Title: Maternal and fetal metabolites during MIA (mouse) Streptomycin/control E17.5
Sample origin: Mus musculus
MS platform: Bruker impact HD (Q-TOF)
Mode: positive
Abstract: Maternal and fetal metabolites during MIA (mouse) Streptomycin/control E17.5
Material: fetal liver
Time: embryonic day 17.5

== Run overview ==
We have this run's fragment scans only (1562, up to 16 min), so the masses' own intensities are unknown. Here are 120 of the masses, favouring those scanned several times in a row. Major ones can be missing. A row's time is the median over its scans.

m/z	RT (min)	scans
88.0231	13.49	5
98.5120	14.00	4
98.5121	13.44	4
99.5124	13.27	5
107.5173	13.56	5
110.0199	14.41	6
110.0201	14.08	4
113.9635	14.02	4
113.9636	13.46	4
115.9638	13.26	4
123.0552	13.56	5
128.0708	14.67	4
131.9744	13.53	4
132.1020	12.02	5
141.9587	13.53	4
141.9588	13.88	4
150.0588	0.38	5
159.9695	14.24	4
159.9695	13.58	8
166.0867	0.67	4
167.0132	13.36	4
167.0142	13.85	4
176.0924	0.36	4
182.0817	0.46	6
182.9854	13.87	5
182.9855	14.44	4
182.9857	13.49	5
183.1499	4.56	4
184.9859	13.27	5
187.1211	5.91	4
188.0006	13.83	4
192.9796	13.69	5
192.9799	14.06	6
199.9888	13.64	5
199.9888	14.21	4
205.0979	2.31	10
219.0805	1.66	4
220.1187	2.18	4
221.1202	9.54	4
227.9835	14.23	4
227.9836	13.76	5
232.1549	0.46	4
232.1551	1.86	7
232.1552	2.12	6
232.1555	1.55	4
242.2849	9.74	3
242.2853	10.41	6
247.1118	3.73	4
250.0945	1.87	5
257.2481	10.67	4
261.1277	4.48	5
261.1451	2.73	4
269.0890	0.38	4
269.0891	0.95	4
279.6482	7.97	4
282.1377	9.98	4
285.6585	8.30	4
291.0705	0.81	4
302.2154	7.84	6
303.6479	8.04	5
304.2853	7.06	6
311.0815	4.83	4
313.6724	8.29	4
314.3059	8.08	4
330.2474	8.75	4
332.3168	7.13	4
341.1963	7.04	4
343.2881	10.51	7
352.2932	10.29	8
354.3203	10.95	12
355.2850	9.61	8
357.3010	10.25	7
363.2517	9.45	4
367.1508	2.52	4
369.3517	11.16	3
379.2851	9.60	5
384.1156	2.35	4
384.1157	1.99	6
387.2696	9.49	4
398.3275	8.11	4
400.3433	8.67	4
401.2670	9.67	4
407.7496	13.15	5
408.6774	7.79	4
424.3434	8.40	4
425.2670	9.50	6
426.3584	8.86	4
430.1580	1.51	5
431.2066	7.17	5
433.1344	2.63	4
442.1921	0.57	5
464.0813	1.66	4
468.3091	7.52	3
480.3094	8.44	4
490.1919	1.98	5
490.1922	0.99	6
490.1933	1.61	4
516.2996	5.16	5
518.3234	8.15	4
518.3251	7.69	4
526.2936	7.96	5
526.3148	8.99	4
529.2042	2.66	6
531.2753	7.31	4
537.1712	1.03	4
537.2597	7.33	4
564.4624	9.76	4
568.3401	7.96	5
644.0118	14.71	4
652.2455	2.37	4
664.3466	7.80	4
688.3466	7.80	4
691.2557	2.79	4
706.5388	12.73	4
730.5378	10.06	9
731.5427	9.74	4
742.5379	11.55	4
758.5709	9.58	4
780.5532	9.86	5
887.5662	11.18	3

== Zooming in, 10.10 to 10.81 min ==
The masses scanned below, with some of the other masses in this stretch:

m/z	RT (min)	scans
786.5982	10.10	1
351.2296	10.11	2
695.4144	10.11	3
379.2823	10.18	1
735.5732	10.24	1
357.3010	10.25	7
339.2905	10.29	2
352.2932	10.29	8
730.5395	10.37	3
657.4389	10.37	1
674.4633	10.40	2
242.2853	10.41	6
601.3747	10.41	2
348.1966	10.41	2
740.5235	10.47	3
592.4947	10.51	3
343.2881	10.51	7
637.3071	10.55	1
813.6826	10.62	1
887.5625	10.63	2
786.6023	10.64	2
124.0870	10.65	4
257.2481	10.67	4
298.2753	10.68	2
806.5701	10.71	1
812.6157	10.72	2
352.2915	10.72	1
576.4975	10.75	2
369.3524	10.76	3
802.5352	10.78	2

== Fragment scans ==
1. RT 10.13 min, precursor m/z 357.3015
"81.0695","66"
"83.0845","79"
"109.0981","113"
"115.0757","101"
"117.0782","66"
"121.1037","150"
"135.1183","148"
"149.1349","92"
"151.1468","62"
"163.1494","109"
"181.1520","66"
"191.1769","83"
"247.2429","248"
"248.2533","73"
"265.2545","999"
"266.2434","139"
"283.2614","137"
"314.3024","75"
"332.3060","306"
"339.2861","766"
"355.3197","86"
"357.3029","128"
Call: The ion is C21H41O4+.

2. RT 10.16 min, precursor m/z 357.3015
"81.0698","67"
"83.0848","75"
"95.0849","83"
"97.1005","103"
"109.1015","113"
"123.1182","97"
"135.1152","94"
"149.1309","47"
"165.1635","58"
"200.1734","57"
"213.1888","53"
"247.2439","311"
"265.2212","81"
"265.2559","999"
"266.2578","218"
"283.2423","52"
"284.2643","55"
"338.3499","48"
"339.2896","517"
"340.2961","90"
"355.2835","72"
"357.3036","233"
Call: The ion is C21H41O4+. This scan alone may not settle the call.

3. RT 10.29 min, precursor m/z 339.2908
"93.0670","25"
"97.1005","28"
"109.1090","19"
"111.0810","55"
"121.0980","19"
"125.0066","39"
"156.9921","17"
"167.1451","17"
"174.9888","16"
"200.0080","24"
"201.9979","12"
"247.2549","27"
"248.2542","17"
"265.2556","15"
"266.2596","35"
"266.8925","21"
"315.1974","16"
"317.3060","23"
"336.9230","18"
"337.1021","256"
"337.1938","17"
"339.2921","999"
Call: The ion is C21H39O3+. This scan alone may not settle the call.

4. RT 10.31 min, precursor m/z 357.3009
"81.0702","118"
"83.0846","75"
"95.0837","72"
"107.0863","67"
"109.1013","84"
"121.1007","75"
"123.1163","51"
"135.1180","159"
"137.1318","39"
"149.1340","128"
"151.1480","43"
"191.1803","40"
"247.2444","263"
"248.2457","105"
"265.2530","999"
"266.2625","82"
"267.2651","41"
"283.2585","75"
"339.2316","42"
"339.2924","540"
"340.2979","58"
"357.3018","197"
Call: The ion is C21H41O4+. This scan alone may not settle the call.
Assigned peaks:
- 357.3018: C21H41O4+ (precursor)
- 265.2530: C18H33O+
- 151.1480: C11H19+
- 135.1180: C10H15+
- 123.1163: C9H15+
- 121.1007: C9H13+
- 109.1013: C8H13+
- 107.0863: C8H11+
- 81.0702: C6H9+

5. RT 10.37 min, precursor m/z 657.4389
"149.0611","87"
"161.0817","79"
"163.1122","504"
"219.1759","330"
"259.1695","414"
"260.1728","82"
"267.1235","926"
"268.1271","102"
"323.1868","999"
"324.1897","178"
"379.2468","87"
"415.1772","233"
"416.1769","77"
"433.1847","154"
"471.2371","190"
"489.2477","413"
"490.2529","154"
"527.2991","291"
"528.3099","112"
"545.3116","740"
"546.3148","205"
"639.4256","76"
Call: Tentatively CC(C)(C)c1cc(CCC(=O)OCC(CO)(CO)COC(=O)CCc2cc(C(C)(C)C)c(O)c(C(C)(C)C)c2)cc(C(C)(C)C)c1O or a related isomer (C39H60O8, [M+H]+).
Chance of each structure for C39H60O8 [M+H]+:
- 0.36 CC(C)(C)c1cc(CCC(=O)OCC(CO)(CO)COC(=O)CCc2cc(C(C)(C)C)c(O)c(C(C)(C)C)c2)cc(C(C)(C)C)c1O
- 0.04 CC(C)(C)c1cc(CCC(=O)OCC(C)(COC(=O)CCc2cc(C(C)(C)C)c(O)c(C(C)(C)C)c2)C(O)O)cc(C(C)(C)C)c1O
- 0.60 none of these
Assigned peaks:
- 639.4256: C39H59O7+
- 545.3116: C31H45O8+
- 528.3099: C31H44O7+•
- 527.2991: C31H43O7+
- 489.2477: C27H37O8+
- 471.2371: C27H35O7+
- 433.1847: C23H29O8+
- 415.1772: C23H27O7+
- 323.1868: C18H27O5+
- 267.1235: C14H19O5+
- 259.1695: C17H23O2+
- 219.1759: C15H23O+
- 163.1122: C11H15O+
- 161.0817: C7H13O4+

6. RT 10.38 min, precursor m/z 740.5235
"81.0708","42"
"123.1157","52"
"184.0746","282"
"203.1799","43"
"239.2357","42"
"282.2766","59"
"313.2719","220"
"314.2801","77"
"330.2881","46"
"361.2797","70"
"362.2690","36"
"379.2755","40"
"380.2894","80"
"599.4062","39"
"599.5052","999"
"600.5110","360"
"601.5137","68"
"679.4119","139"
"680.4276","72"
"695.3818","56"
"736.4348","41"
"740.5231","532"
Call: The ion is C41H75NO8P+. This scan alone may not settle the call.
Assigned peaks:
- 740.5231: C41H75NO8P+ (precursor)
- 599.5052: C39H67O4+
- 203.1799: C15H23+
- 184.0746: C5H15NO4P+
- 81.0708: C6H9+

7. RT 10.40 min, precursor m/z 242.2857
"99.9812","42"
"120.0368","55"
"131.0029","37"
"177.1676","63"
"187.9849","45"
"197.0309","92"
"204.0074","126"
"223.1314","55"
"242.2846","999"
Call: Best ion formula, uncertain: C16H36N+. This scan alone may not settle the call.

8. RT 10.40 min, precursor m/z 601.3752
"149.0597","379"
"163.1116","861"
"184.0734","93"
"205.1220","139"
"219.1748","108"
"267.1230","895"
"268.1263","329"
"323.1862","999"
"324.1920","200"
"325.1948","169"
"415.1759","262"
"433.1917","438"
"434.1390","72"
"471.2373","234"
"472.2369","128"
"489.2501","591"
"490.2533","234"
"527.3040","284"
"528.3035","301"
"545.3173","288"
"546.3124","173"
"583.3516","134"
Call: Best ion formula, uncertain: C35H53O8+.
Chance of each structure for C35H52O8 [M+H]+:
- 0.13 CC(C)(C)c1cc(CCC(=O)OCC(CO)(CO)COC(=O)CCc2cc(C(C)(C)C)c(O)c(C(C)(C)C)c2)ccc1O (in silico)
- 0.87 none of these
Assigned peaks:
- 527.3040: C31H43O7+
- 489.2501: C27H37O8+
- 471.2373: C27H35O7+
- 415.1759: C23H27O7+
- 325.1948: C25H25+
- 323.1862: C18H27O5+
- 267.1230: C14H19O5+
- 219.1748: C15H23O+
- 205.1220: C13H17O2+
- 163.1116: C11H15O+
- 149.0597: C9H9O2+

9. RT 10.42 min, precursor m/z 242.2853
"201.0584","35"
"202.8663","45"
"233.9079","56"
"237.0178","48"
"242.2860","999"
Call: Best ion formula, uncertain: C16H36N+. This scan alone may not settle the call.

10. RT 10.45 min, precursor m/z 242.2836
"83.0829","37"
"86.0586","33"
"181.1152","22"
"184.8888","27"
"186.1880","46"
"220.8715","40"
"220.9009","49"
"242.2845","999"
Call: Best ion formula, uncertain: C16H36N+. This scan alone may not settle the call.

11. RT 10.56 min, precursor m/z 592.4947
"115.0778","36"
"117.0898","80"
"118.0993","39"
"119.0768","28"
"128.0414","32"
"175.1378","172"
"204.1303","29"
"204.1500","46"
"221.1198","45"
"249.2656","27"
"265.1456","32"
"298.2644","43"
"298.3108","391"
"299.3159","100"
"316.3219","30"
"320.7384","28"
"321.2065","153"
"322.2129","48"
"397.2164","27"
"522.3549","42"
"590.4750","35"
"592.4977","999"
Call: No formula scored well. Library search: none.

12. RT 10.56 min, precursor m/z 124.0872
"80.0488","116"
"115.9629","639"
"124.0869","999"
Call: Best ion formula, uncertain: C6H10N3+. This scan alone may not settle the call.

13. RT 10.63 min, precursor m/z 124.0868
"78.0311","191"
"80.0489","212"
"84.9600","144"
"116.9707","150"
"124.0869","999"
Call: Ion C6H10N3+, likely [M+H]+ of C6H9N3; structure open.

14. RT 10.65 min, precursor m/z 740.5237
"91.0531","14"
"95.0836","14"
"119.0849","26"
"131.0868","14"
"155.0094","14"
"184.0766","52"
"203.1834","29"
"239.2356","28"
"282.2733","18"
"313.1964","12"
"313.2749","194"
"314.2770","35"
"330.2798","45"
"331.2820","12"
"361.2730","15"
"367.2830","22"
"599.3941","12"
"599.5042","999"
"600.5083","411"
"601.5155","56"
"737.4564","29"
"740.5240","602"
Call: The ion is C41H75NO8P+. This scan alone may not settle the call.
Assigned peaks:
- 740.5240: C41H75NO8P+ (precursor)
- 599.5042: C39H67O4+
- 330.2798: C22H36NO+
- 313.2749: C19H37O3+
- 184.0766: C12H10NO+

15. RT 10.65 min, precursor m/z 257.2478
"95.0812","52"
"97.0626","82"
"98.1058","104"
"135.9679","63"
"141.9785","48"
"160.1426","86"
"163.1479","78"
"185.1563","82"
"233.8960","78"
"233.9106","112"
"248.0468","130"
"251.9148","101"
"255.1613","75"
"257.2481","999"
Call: The ion is C16H33O2+. This scan alone may not settle the call.

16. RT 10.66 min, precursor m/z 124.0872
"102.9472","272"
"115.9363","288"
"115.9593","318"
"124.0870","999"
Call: Best ion formula, uncertain: C6H10N3+.

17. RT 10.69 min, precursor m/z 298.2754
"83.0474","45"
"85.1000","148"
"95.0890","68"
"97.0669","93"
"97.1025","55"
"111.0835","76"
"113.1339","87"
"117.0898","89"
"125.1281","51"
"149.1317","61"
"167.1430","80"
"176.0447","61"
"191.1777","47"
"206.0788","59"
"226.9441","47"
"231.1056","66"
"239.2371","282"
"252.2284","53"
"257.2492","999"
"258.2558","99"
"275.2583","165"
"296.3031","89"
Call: Candidate ion formulas, none certain: C18H36NO2+ 0.40. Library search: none.

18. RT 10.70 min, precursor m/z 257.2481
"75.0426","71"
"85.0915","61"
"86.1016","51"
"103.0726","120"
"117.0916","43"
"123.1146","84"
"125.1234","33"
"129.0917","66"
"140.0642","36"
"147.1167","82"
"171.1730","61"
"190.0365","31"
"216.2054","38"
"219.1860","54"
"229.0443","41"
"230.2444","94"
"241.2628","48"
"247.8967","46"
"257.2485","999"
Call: Best ion formula, uncertain: C16H33O2+. This scan alone may not settle the call.

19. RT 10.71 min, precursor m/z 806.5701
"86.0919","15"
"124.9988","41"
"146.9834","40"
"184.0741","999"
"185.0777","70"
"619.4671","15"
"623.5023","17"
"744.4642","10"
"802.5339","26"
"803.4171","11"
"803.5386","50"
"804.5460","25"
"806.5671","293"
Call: Ion C46H81NO8P+, likely [M+H]+ of C46H80NO8P; structure open. This scan alone may not settle the call.
Assigned peaks:
- 806.5671: C46H81NO8P+ (precursor)
- 184.0741: C5H15NO4P+

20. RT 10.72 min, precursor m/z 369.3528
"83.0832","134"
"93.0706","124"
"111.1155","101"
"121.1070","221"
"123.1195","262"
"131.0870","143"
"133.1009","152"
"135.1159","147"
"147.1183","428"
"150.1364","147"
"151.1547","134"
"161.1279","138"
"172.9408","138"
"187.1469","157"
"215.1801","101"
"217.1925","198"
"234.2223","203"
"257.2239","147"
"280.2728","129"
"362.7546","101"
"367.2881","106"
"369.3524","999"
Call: Best ion formula, uncertain: C27H45+.

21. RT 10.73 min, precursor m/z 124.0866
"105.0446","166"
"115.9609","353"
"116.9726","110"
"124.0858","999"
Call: Best ion formula, uncertain: C6H10N3+. This scan alone may not settle the call.

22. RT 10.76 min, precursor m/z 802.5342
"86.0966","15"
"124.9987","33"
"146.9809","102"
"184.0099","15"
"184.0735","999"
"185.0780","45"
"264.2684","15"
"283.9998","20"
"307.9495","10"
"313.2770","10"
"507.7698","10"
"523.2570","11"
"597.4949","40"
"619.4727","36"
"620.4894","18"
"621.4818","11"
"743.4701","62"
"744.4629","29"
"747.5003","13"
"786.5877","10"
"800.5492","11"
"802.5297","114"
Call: Best ion formula, uncertain: C44H78NNaO8P+.

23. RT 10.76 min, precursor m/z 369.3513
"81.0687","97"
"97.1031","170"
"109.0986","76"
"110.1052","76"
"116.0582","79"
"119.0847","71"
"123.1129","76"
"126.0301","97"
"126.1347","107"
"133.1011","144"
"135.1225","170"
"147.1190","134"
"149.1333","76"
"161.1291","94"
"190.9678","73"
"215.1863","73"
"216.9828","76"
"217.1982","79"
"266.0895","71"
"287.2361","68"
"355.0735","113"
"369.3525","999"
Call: Best ion formula, uncertain: C27H45+.

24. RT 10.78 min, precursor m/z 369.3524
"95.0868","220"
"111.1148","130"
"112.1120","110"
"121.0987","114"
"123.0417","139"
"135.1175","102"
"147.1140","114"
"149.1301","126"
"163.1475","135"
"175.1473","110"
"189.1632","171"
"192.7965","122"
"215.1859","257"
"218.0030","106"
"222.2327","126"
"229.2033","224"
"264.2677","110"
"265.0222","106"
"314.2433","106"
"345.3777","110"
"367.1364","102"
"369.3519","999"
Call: The ion is C27H45+. This scan alone may not settle the call.

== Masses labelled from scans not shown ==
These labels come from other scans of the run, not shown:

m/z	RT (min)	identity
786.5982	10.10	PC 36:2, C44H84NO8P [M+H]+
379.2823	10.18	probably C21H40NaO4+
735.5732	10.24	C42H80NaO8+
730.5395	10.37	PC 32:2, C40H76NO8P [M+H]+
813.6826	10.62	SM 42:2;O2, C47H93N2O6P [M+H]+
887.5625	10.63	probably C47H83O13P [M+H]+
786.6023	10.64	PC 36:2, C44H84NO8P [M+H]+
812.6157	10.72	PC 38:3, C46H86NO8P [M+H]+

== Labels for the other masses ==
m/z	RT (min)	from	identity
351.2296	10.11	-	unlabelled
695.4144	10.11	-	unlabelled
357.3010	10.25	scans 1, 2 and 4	probably C21H41O4+
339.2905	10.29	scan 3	probably C21H39O3+
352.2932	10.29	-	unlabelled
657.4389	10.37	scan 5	tentatively CC(C)(C)c1cc(CCC(=O)OCC(CO)(CO)COC(=O)CCc2cc(C(C)(C)C)c(O)c(C(C)(C)C)c2)cc(C(C)(C)C)c1O or an isomer, C39H60O8 [M+H]+, usually a lab contaminant
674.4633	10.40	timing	probably [M+NH4]+ of the molecule that gives 657.4389 (C39H60O8), usually a lab contaminant
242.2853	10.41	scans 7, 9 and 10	tentatively C16H36N+
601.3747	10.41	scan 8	tentatively C35H53O8+
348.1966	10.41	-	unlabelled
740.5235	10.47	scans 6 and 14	probably C41H75NO8P+
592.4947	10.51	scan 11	unlabelled
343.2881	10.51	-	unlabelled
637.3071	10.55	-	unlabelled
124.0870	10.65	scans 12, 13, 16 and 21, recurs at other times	probably C6H9N3 [M+H]+ (perhaps background, or a peak's tail)
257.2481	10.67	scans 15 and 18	probably C16H33O2+
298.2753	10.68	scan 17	unlabelled
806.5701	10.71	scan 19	probably C46H80NO8P [M+H]+
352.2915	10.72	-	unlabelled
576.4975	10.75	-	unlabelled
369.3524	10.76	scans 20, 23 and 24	tentatively C27H45+
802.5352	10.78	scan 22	tentatively C44H78NNaO8P+

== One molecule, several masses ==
- At 10.37 min, 2 masses probably come from one molecule, tentatively CC(C)(C)c1cc(CCC(=O)OCC(CO)(CO)COC(=O)CCc2cc(C(C)(C)C)c(O)c(C(C)(C)C)c2)cc(C(C)(C)C)c1O or an isomer (C39H60O8), usually a lab contaminant: 657.4389 [M+H]+ and 674.4633 [M+NH4]+.